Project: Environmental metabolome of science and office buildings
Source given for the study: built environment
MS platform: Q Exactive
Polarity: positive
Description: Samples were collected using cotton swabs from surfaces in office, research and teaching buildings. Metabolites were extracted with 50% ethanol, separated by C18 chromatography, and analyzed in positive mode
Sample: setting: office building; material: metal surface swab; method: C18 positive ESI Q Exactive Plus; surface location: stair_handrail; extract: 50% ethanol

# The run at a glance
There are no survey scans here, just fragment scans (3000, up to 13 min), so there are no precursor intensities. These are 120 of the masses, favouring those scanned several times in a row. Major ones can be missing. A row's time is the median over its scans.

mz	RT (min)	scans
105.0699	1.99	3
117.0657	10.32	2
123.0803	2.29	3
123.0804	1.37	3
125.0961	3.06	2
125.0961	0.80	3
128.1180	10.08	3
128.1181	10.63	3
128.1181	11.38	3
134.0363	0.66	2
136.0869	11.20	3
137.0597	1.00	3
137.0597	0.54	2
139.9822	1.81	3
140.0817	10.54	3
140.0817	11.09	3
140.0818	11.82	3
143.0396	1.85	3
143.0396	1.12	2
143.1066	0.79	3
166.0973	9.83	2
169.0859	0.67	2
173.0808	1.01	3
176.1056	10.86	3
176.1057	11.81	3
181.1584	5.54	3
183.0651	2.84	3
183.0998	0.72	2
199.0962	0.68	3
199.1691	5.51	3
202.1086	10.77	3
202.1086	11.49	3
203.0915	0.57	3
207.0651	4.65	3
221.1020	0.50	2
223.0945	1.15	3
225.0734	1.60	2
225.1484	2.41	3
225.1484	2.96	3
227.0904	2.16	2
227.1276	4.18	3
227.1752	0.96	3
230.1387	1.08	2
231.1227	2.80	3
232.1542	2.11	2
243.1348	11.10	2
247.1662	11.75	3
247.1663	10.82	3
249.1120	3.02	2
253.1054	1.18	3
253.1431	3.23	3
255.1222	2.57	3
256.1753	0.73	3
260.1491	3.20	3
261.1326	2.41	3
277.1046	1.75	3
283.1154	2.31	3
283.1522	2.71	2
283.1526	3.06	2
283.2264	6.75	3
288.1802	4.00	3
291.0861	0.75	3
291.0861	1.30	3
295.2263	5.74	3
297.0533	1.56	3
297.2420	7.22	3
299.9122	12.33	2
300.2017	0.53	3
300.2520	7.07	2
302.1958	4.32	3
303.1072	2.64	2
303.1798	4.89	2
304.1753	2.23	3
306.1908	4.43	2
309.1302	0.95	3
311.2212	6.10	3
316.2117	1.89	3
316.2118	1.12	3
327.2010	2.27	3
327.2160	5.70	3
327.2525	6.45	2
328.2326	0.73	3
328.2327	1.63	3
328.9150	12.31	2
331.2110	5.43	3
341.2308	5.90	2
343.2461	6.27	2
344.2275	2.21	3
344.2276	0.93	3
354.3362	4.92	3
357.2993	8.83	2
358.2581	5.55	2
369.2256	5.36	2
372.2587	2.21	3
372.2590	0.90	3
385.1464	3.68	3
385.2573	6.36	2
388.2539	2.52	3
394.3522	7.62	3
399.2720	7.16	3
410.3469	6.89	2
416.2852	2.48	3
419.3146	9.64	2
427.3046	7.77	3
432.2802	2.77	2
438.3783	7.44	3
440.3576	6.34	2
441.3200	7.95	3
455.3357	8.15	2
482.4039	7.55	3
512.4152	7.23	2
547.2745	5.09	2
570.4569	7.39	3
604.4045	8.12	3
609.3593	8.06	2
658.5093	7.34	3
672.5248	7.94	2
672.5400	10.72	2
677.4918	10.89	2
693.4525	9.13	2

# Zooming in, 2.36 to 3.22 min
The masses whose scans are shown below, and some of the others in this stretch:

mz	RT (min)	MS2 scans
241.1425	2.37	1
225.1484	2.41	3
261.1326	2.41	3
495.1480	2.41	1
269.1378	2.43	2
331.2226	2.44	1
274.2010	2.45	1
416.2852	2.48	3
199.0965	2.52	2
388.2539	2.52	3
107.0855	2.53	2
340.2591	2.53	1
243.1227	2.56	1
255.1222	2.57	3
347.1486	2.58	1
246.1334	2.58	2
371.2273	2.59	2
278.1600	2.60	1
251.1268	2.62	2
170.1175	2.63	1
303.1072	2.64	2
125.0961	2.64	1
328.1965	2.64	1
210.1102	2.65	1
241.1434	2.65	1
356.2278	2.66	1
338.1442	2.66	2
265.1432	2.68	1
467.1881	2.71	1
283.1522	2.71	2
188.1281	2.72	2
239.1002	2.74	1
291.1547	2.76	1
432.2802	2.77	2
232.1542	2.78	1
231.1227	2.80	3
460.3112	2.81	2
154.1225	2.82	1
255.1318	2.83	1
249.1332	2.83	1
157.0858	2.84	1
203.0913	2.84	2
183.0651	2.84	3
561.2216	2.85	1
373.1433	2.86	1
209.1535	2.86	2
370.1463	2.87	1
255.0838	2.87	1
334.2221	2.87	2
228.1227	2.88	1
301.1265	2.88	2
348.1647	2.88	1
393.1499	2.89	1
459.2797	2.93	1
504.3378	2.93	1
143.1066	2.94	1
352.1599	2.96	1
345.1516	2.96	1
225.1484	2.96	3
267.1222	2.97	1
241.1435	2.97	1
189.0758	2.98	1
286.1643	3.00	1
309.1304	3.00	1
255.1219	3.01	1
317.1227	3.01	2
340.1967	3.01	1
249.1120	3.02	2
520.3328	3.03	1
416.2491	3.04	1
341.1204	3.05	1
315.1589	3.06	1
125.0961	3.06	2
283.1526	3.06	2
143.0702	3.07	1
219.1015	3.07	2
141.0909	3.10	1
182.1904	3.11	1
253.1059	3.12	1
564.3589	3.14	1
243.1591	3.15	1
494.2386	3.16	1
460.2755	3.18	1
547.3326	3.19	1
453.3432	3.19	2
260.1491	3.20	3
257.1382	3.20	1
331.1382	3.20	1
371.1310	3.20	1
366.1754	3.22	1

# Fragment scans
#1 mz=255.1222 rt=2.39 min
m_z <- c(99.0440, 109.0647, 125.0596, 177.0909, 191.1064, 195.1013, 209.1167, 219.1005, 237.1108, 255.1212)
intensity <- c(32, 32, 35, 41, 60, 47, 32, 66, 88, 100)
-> Likely formula C13H18O5 ([M+H]+, ion C13H19O5+). Confidence 0.90.
Structure candidates for C13H18O5 [M+H]+, most likely first: Striatisporin A, CC(C=CC=C(C)C(O)C(C)C(=O)O)=CC(=O)O, p=7%; CC1CCC2CC(=O)OC3OC4CCC1C23OO4, p=4%; 4-methyl-5-carboxyethyl-2-furanpentanoic acid, Cc1cc(CCCCC(=O)O)oc1CCC(=O)O, p=4%; CC12CCC3CCCC4CC(=O)OC(O1)C34OO2, p=3%; none of these, p=82%

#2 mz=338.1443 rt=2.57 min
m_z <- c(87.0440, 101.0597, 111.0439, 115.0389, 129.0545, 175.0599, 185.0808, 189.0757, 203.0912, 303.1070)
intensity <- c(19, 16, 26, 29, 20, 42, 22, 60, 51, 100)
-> Assigned product ions: 303.1070 C13H19O8+, 203.0912 C9H15O5+, 189.0757 C8H13O5+. Likely formula C13H20O9 ([M+NH4]+, ion C13H24NO9+). Confidence 0.99.

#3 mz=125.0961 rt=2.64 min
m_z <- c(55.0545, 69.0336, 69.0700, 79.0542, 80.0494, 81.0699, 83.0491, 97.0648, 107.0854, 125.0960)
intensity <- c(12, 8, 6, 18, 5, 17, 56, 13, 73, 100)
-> The ion is C8H13O+. Confidence 1.00.

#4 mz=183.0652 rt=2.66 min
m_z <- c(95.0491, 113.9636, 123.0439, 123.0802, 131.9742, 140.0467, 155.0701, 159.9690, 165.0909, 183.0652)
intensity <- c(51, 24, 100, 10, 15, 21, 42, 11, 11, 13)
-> Likely formula C9H10O4 ([M+H]+, ion C9H11O4+). Confidence 0.94.
Structure candidates for C9H10O4 [M+H]+, most likely first: Syringaldehyde, COc1cc(C=O)cc(OC)c1O, p=28%; 5-hydroxy-2,4-dimethoxybenzaldehyde, COc1cc(OC)c(C=O)cc1O, p=3%; 4-hydroxy-2,5-dimethoxybenzaldehyde, COc1cc(C=O)c(OC)cc1O, p=3%; none of these, p=66%

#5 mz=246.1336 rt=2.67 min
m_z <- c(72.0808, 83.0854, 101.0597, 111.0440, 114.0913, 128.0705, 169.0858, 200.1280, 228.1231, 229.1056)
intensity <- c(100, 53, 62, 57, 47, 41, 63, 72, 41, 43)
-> Likely formula C11H19NO5 ([M+H]+, ion C11H20NO5+). Confidence 0.95. Class: Carboxylic acids and derivatives.

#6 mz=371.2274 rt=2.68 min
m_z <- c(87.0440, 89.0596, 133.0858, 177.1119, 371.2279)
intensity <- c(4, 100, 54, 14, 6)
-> Assigned ions: 177.1119 C8H17O4+, 133.0858 C6H13O3+, 89.0596 C4H9O2+, 87.0440 C4H7O2+. [M+H]+ of C16H34O9: Octaethylene glycol, OCCOCCOCCOCCOCCOCCOCCOCCO. Confidence 0.92.
Structure candidates for C16H34O9 [M+H]+, most likely first: Octaethylene glycol, OCCOCCOCCOCCOCCOCCOCCOCCO, p=92%; none of these, p=8%

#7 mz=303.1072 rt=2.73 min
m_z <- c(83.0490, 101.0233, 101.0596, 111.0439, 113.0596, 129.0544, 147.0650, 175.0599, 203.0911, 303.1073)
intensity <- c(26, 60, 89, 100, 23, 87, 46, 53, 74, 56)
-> Appears at about the same time as scan 2, and together they fit one molecule, C13H20O9, as [M+NH4]+ there and [M+H-H2O]+ here. That would make the ion C13H19O8+.

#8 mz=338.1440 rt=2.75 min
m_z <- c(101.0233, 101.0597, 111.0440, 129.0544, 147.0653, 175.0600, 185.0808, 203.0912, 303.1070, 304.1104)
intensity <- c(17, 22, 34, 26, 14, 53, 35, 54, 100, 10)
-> Likely formula C13H20O9 ([M+NH4]+, ion C13H24NO9+). Confidence 0.98.

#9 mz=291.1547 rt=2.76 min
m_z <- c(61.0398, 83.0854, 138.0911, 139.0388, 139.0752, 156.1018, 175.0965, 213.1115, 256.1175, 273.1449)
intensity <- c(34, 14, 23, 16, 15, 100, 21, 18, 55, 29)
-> Best ion formula, uncertain: C12H23N2O6+. Confidence 0.63.

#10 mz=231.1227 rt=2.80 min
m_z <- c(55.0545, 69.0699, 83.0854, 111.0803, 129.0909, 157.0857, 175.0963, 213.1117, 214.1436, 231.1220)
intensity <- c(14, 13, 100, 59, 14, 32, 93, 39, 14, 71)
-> The ion is C11H19O5+. Confidence 0.99.

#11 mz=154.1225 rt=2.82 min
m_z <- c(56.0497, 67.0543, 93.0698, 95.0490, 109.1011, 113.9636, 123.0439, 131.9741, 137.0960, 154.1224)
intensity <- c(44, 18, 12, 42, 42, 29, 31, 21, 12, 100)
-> Peaks explained: 109.1011 C8H13+, 95.0490 C6H7O+, 56.0497 C3H6N+. The ion is C9H16NO+. Confidence 1.00.

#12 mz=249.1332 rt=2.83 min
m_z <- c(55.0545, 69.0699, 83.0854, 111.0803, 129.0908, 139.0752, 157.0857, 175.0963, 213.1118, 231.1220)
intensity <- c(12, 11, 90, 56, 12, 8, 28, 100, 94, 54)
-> Tentatively the lipid MG 8:1;O2 (C11H20O6, [M+H]+). Confidence 0.56.

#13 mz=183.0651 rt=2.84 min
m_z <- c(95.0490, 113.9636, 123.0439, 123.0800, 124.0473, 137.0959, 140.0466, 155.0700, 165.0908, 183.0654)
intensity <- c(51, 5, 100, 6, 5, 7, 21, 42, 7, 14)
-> The ion is C9H11O4+. Confidence 1.00.

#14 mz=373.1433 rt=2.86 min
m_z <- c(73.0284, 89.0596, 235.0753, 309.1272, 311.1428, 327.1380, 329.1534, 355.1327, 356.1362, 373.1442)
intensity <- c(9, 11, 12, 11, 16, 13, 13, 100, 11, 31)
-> The ion is best explained as C24H21O4+.

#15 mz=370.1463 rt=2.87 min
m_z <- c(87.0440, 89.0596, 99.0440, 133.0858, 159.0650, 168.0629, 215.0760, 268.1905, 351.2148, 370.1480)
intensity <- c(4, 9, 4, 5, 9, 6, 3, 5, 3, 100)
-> Likely formula C15H25NO8 ([M+Na]+, ion C15H25NNaO8+). Another ion of the same compound would help confirm this. Confidence 0.79.

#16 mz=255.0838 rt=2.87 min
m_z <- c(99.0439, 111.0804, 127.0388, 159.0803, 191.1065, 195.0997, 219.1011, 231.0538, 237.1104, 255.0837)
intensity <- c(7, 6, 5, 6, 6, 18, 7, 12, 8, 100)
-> The ion is C10H16NaO6+. Another ion of the same compound would help confirm this. Confidence 0.93.

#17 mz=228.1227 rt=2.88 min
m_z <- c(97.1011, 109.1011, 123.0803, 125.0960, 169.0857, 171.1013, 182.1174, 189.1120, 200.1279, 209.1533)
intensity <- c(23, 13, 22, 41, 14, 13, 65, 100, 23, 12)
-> The ion is C11H18NO4+. Confidence 0.99.

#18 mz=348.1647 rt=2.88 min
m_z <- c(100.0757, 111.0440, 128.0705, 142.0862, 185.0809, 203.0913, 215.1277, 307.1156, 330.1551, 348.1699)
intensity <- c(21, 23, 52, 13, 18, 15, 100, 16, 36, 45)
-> Elutes with scan 15, and together they fit one molecule, C15H25NO8, as [M+Na]+ there and [M+H]+ here. So this ion is probably C15H26NO8+.

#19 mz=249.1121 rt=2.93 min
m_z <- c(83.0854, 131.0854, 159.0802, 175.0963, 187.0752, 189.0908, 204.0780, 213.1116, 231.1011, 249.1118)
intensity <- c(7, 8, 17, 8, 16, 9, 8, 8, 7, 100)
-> Assigned product ions: 231.1011 C14H15O3+, 189.0908 C12H13O2+, 187.0752 C12H11O2+, 159.0802 C11H11O+, 131.0854 C10H11+, 83.0854 C6H11+. The ion is C14H17O4+. Confidence 1.00.

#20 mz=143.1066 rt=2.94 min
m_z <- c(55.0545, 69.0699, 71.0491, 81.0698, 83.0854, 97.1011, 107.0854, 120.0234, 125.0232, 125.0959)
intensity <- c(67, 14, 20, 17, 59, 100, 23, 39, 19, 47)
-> The ion is C8H15O2+. May be an in-source fragment. Confidence 1.00.

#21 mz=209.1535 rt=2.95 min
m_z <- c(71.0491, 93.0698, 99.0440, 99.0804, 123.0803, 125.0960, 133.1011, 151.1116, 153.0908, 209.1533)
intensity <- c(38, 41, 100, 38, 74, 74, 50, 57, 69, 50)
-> Fragment formulas: 153.0908 C9H13O2+, 125.0960 C8H13O+, 123.0803 C8H11O+, 99.0440 C5H7O2+. The ion is C13H21O2+. Confidence 1.00.

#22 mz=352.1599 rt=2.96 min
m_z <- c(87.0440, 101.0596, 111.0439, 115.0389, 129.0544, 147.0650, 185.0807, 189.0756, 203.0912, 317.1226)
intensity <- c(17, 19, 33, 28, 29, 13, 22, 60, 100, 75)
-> Fragment formulas: 317.1226 C14H21O8+, 203.0912 C9H15O5+. Likely formula C14H22O9 ([M+NH4]+, ion C14H26NO9+). Confidence 0.99.

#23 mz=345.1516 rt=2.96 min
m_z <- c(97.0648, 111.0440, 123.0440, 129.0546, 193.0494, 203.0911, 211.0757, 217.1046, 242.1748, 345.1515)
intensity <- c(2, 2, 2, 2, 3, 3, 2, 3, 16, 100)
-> Best ion formula, uncertain: C14H26NaO8+. Another ion of the same compound would help confirm this.

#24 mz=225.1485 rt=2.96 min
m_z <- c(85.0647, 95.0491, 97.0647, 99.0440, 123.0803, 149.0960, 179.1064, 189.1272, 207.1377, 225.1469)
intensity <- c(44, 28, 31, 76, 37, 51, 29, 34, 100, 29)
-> Likely formula C13H20O3 ([M+H]+, ion C13H21O3+). Confidence 0.89.

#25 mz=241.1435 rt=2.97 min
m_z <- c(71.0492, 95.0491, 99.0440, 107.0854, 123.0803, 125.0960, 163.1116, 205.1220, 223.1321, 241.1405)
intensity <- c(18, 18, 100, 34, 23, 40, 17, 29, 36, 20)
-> Likely formula C13H20O4 ([M+H]+, ion C13H21O4+). Confidence 0.83.

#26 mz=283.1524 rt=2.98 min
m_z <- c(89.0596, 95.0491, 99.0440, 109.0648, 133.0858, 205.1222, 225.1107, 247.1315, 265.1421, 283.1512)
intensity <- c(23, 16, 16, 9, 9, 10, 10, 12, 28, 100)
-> Neutral losses: H2O to 265.1421, 2 H2O to 247.1315. Low-mass fragments fit 133.0858 C6H13O3+, 109.0648 C7H9O+, 99.0440 C5H7O2+, 95.0491 C6H7O+, 89.0596 C4H9O2+. Possible markers: 133.0858 (polyethylene glycol unit), 89.0596 (polyethylene glycol unit).

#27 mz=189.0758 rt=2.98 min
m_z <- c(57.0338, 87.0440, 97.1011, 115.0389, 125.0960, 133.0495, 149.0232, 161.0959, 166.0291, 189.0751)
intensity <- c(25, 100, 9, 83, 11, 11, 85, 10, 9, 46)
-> Best ion formula, uncertain: C8H13O5+. The call may need more than this one scan. Confidence 0.81.

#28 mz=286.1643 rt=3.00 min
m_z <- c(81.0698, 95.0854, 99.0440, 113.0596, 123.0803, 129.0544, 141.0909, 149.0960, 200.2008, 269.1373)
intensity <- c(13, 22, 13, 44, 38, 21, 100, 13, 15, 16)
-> Assigned product ions: 141.0909 C8H13O2+, 113.0596 C6H9O2+. The ion is C14H24NO5+. Confidence 1.00.

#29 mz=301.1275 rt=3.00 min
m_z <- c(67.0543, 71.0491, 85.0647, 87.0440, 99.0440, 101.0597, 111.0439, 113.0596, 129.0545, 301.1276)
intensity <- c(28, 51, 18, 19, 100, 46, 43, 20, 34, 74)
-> Best ion formula, uncertain: C14H21O7+. Confidence 0.88.

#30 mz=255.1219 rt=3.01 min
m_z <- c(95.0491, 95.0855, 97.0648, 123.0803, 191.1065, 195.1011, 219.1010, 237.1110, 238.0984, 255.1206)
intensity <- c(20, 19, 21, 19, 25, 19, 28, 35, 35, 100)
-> Neutral losses: H2O to 237.1110, 2 H2O to 219.1010, C2H4O2 to 195.1011, CH2O2 + H2O to 191.1065. Low-mass fragments fit 123.0803 C8H11O+, 97.0648 C6H9O+, 95.0855 C7H11+, 95.0491 C6H7O+.

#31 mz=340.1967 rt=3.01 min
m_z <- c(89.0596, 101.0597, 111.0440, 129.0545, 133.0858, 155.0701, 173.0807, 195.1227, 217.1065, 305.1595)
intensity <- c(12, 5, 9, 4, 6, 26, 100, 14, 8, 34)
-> Fragments: 305.1595 C14H25O7+, 195.1227 C8H19O5+, 173.0807 C8H13O4+, 155.0701 C8H11O3+. Tentatively O=C(O)CCCCC(=O)OCCOCCOCCOCCO or a related isomer (C14H26O8, [M+NH4]+). Confidence 0.52.
Structure candidates for C14H26O8 [M+NH4]+, most likely first: O=C(O)CCCCC(=O)OCCOCCOCCOCCO, p=27%; bis[2-(2-hydroxyethoxy)ethyl] hexanedioate, O=C(CCCCC(=O)OCCOCCO)OCCOCCO, p=6%; none of these, p=67%

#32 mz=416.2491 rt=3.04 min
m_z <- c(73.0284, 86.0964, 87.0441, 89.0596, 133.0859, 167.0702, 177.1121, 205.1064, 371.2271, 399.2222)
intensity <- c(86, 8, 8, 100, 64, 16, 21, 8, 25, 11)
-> Likely formula C17H34O10 ([M+NH4]+, ion C17H38NO10+). Confidence 0.93.
Structure candidates for C17H34O10 [M+NH4]+, most likely first: O=COCCOCCOCCOCCOCCOCCOCCOCCO (in silico), p=13%; O=C(O)CCOCCOCCOCCOCCOCCOCCOCCO, p=6%; COC(=O)COCCOCCOCCOCCOCCOCCOCCO, p=3%; none of these, p=78%

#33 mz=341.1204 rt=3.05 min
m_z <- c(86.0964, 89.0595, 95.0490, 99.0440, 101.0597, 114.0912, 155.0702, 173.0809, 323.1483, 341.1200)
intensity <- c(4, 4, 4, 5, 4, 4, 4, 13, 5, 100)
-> Low-mass fragments fit 173.0809 C8H13O4+, 155.0702 C8H11O3+, 101.0597 C5H9O2+, 99.0440 C5H7O2+, 95.0490 C6H7O+.

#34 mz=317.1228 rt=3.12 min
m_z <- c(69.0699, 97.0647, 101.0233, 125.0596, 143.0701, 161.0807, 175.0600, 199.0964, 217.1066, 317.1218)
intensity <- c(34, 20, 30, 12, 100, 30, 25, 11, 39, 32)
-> The ion is C14H21O8+. Confidence 0.98.

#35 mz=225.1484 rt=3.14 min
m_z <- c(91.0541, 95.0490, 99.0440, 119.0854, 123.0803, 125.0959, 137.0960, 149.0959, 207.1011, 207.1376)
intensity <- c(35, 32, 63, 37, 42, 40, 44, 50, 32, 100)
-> Likely formula C13H20O3 ([M+H]+, ion C13H21O3+). Confidence 0.89.

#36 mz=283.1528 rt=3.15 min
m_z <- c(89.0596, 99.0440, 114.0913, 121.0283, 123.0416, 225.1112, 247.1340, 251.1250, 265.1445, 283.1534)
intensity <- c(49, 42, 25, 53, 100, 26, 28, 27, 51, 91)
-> Low-mass fragments fit 114.0913 C6H12NO+, 99.0440 C5H7O2+, 89.0596 C4H9O2+. Possible markers: 89.0596 (polyethylene glycol unit).

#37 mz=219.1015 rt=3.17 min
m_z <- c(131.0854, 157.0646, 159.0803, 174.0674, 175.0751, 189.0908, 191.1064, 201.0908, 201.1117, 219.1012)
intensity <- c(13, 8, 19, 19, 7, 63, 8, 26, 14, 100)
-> The ion is C13H15O3+. Confidence 1.00.

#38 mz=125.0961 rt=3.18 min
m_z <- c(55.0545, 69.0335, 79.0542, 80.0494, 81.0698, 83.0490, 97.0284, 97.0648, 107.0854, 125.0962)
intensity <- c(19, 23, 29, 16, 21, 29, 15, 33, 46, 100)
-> Fragment formulas: 107.0854 C8H11+, 97.0648 C6H9O+, 83.0490 C5H7O+, 81.0698 C6H9+, 79.0542 C6H7+, 69.0335 C4H5O+. The ion is C8H13O+. May be an in-source fragment. Confidence 1.00.

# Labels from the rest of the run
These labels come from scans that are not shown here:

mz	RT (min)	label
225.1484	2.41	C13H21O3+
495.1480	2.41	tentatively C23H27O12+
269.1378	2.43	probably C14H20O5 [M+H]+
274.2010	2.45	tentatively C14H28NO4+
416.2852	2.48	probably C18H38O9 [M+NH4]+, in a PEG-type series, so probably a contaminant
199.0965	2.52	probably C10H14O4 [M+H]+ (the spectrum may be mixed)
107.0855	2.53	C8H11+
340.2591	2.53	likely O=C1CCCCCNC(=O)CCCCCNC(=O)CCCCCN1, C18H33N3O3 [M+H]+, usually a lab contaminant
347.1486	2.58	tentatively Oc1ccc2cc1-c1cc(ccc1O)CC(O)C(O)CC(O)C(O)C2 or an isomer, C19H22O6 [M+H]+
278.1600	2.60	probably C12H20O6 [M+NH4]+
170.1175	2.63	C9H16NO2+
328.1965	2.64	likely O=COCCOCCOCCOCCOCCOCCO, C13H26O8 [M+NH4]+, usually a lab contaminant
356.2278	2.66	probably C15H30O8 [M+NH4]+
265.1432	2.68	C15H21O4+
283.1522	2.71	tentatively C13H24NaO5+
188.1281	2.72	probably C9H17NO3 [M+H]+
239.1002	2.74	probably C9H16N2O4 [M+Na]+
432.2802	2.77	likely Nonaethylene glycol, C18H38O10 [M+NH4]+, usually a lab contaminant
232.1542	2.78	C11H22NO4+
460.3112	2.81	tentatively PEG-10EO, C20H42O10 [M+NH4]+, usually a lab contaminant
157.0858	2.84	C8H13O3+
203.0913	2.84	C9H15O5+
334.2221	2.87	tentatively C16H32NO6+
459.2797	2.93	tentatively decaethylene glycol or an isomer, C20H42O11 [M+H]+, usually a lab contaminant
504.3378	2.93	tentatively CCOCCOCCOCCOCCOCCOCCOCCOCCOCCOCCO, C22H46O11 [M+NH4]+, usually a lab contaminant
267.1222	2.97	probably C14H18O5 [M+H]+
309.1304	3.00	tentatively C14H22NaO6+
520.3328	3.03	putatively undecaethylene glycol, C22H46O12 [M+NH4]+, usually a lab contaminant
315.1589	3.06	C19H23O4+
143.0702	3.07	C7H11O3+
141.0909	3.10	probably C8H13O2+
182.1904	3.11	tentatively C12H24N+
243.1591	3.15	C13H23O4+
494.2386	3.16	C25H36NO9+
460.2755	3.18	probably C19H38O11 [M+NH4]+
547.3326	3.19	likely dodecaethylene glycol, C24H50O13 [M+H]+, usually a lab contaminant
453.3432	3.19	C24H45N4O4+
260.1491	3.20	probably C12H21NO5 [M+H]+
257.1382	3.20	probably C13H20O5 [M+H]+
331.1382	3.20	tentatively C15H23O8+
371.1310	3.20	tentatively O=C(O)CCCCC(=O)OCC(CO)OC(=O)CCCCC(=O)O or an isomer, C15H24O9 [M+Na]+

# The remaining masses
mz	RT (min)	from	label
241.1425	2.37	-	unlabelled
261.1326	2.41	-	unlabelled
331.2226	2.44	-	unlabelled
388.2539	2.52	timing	probably [M+NH4]+ of the molecule that gives 371.2273 (Octaethylene glycol), usually a lab contaminant
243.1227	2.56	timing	probably [M+H-H2O]+ of the molecule that gives 278.1600 (C12H20O6)
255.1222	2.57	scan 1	probably C13H18O5 [M+H]+
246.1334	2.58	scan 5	probably C11H19NO5 [M+H]+
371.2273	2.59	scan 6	Octaethylene glycol, C16H34O9 [M+H]+, usually a lab contaminant
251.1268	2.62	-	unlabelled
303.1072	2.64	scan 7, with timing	probably [M+H-H2O]+ of the molecule that gives 338.1442 (C13H20O9)
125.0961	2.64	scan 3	C8H13O+
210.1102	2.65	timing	probably [M+Na]+ of the molecule that gives 188.1281 (C9H17NO3)
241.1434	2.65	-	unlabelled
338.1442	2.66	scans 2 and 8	probably C13H20O9 [M+NH4]+
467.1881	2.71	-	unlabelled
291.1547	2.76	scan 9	tentatively C12H23N2O6+
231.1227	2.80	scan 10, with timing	probably [M+H-H2O]+ of the molecule that gives 249.1332 (tentatively MG 8:1;O2)
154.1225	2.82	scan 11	C9H16NO+
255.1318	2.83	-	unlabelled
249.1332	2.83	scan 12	tentatively MG 8:1;O2, C11H20O6 [M+H]+
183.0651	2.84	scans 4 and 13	probably C9H10O4 [M+H]+
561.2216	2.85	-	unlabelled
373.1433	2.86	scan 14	C24H21O4+
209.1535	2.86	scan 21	C13H21O2+
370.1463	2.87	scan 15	probably C15H25NO8 [M+Na]+
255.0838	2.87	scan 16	probably C10H16NaO6+
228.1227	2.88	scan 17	C11H18NO4+
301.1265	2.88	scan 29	tentatively C14H21O7+
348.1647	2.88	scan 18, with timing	probably [M+H]+ of the molecule that gives 370.1463 (C15H25NO8)
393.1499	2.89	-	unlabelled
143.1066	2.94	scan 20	C8H15O2+
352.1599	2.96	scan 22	probably C14H22O9 [M+NH4]+
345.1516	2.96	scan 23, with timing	probably [M+Na]+ of the molecule that gives 340.1967 (tentatively O=C(O)CCCCC(=O)OCCOCCOCCOCCO or an isomer), usually a lab contaminant
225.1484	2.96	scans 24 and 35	probably C13H20O3 [M+H]+
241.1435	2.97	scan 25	probably C13H20O4 [M+H]+
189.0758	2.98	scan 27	tentatively C8H13O5+
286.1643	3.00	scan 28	C14H24NO5+
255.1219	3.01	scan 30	unlabelled
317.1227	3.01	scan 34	C14H21O8+
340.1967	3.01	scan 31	tentatively O=C(O)CCCCC(=O)OCCOCCOCCOCCO or an isomer, C14H26O8 [M+NH4]+, usually a lab contaminant
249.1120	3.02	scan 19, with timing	probably [M+H-H2O]+ of the molecule that gives 267.1222 (C14H18O5)
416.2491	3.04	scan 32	probably C17H34O10 [M+NH4]+
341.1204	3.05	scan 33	unlabelled
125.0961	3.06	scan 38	C8H13O+
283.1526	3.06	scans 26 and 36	unlabelled
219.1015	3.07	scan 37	C13H15O3+
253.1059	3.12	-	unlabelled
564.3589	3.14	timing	probably [M+NH4]+ of the molecule that gives 547.3326 (likely dodecaethylene glycol), usually a lab contaminant
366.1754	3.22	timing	probably [M+NH4]+ of the molecule that gives 371.1310 (tentatively O=C(O)CCCCC(=O)OCC(CO)OC(=O)CCCCC(=O)O or an isomer)

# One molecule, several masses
- At 2.59 min, 2 masses probably come from one molecule, Octaethylene glycol (C16H34O9), usually a lab contaminant: 371.2273 [M+H]+ and 388.2539 [M+NH4]+.
- At 2.60 min, 2 masses probably come from one molecule, C12H20O6: 278.1600 [M+NH4]+ and 243.1227 [M+H-H2O]+.
- At 2.66 min, 2 masses probably come from one molecule, C13H20O9: 338.1442 [M+NH4]+ and 303.1072 [M+H-H2O]+.
- At 2.72 min, 2 masses probably come from one molecule, C9H17NO3: 188.1281 [M+H]+ and 210.1102 [M+Na]+.
- At 2.83 min, 2 masses probably come from one molecule, tentatively MG 8:1;O2 (C11H20O6): 249.1332 [M+H]+ and 231.1227 [M+H-H2O]+.
- At 2.87 min, 2 masses probably come from one molecule, C15H25NO8: 370.1463 [M+Na]+ and 348.1647 [M+H]+.
- At 2.97 min, 2 masses probably come from one molecule, C14H18O5: 267.1222 [M+H]+ and 249.1120 [M+H-H2O]+.
- At 3.01 min, 2 masses probably come from one molecule, tentatively O=C(O)CCCCC(=O)OCCOCCOCCOCCO or an isomer (C14H26O8), usually a lab contaminant: 340.1967 [M+NH4]+ and 345.1516 [M+Na]+.
- At 3.19 min, 2 masses probably come from one molecule, likely dodecaethylene glycol (C24H50O13), usually a lab contaminant: 547.3326 [M+H]+ and 564.3589 [M+NH4]+.
- At 3.20 min, 2 masses probably come from one molecule, tentatively O=C(O)CCCCC(=O)OCC(CO)OC(=O)CCCCC(=O)O or an isomer (C15H24O9): 371.1310 [M+Na]+ and 366.1754 [M+NH4]+.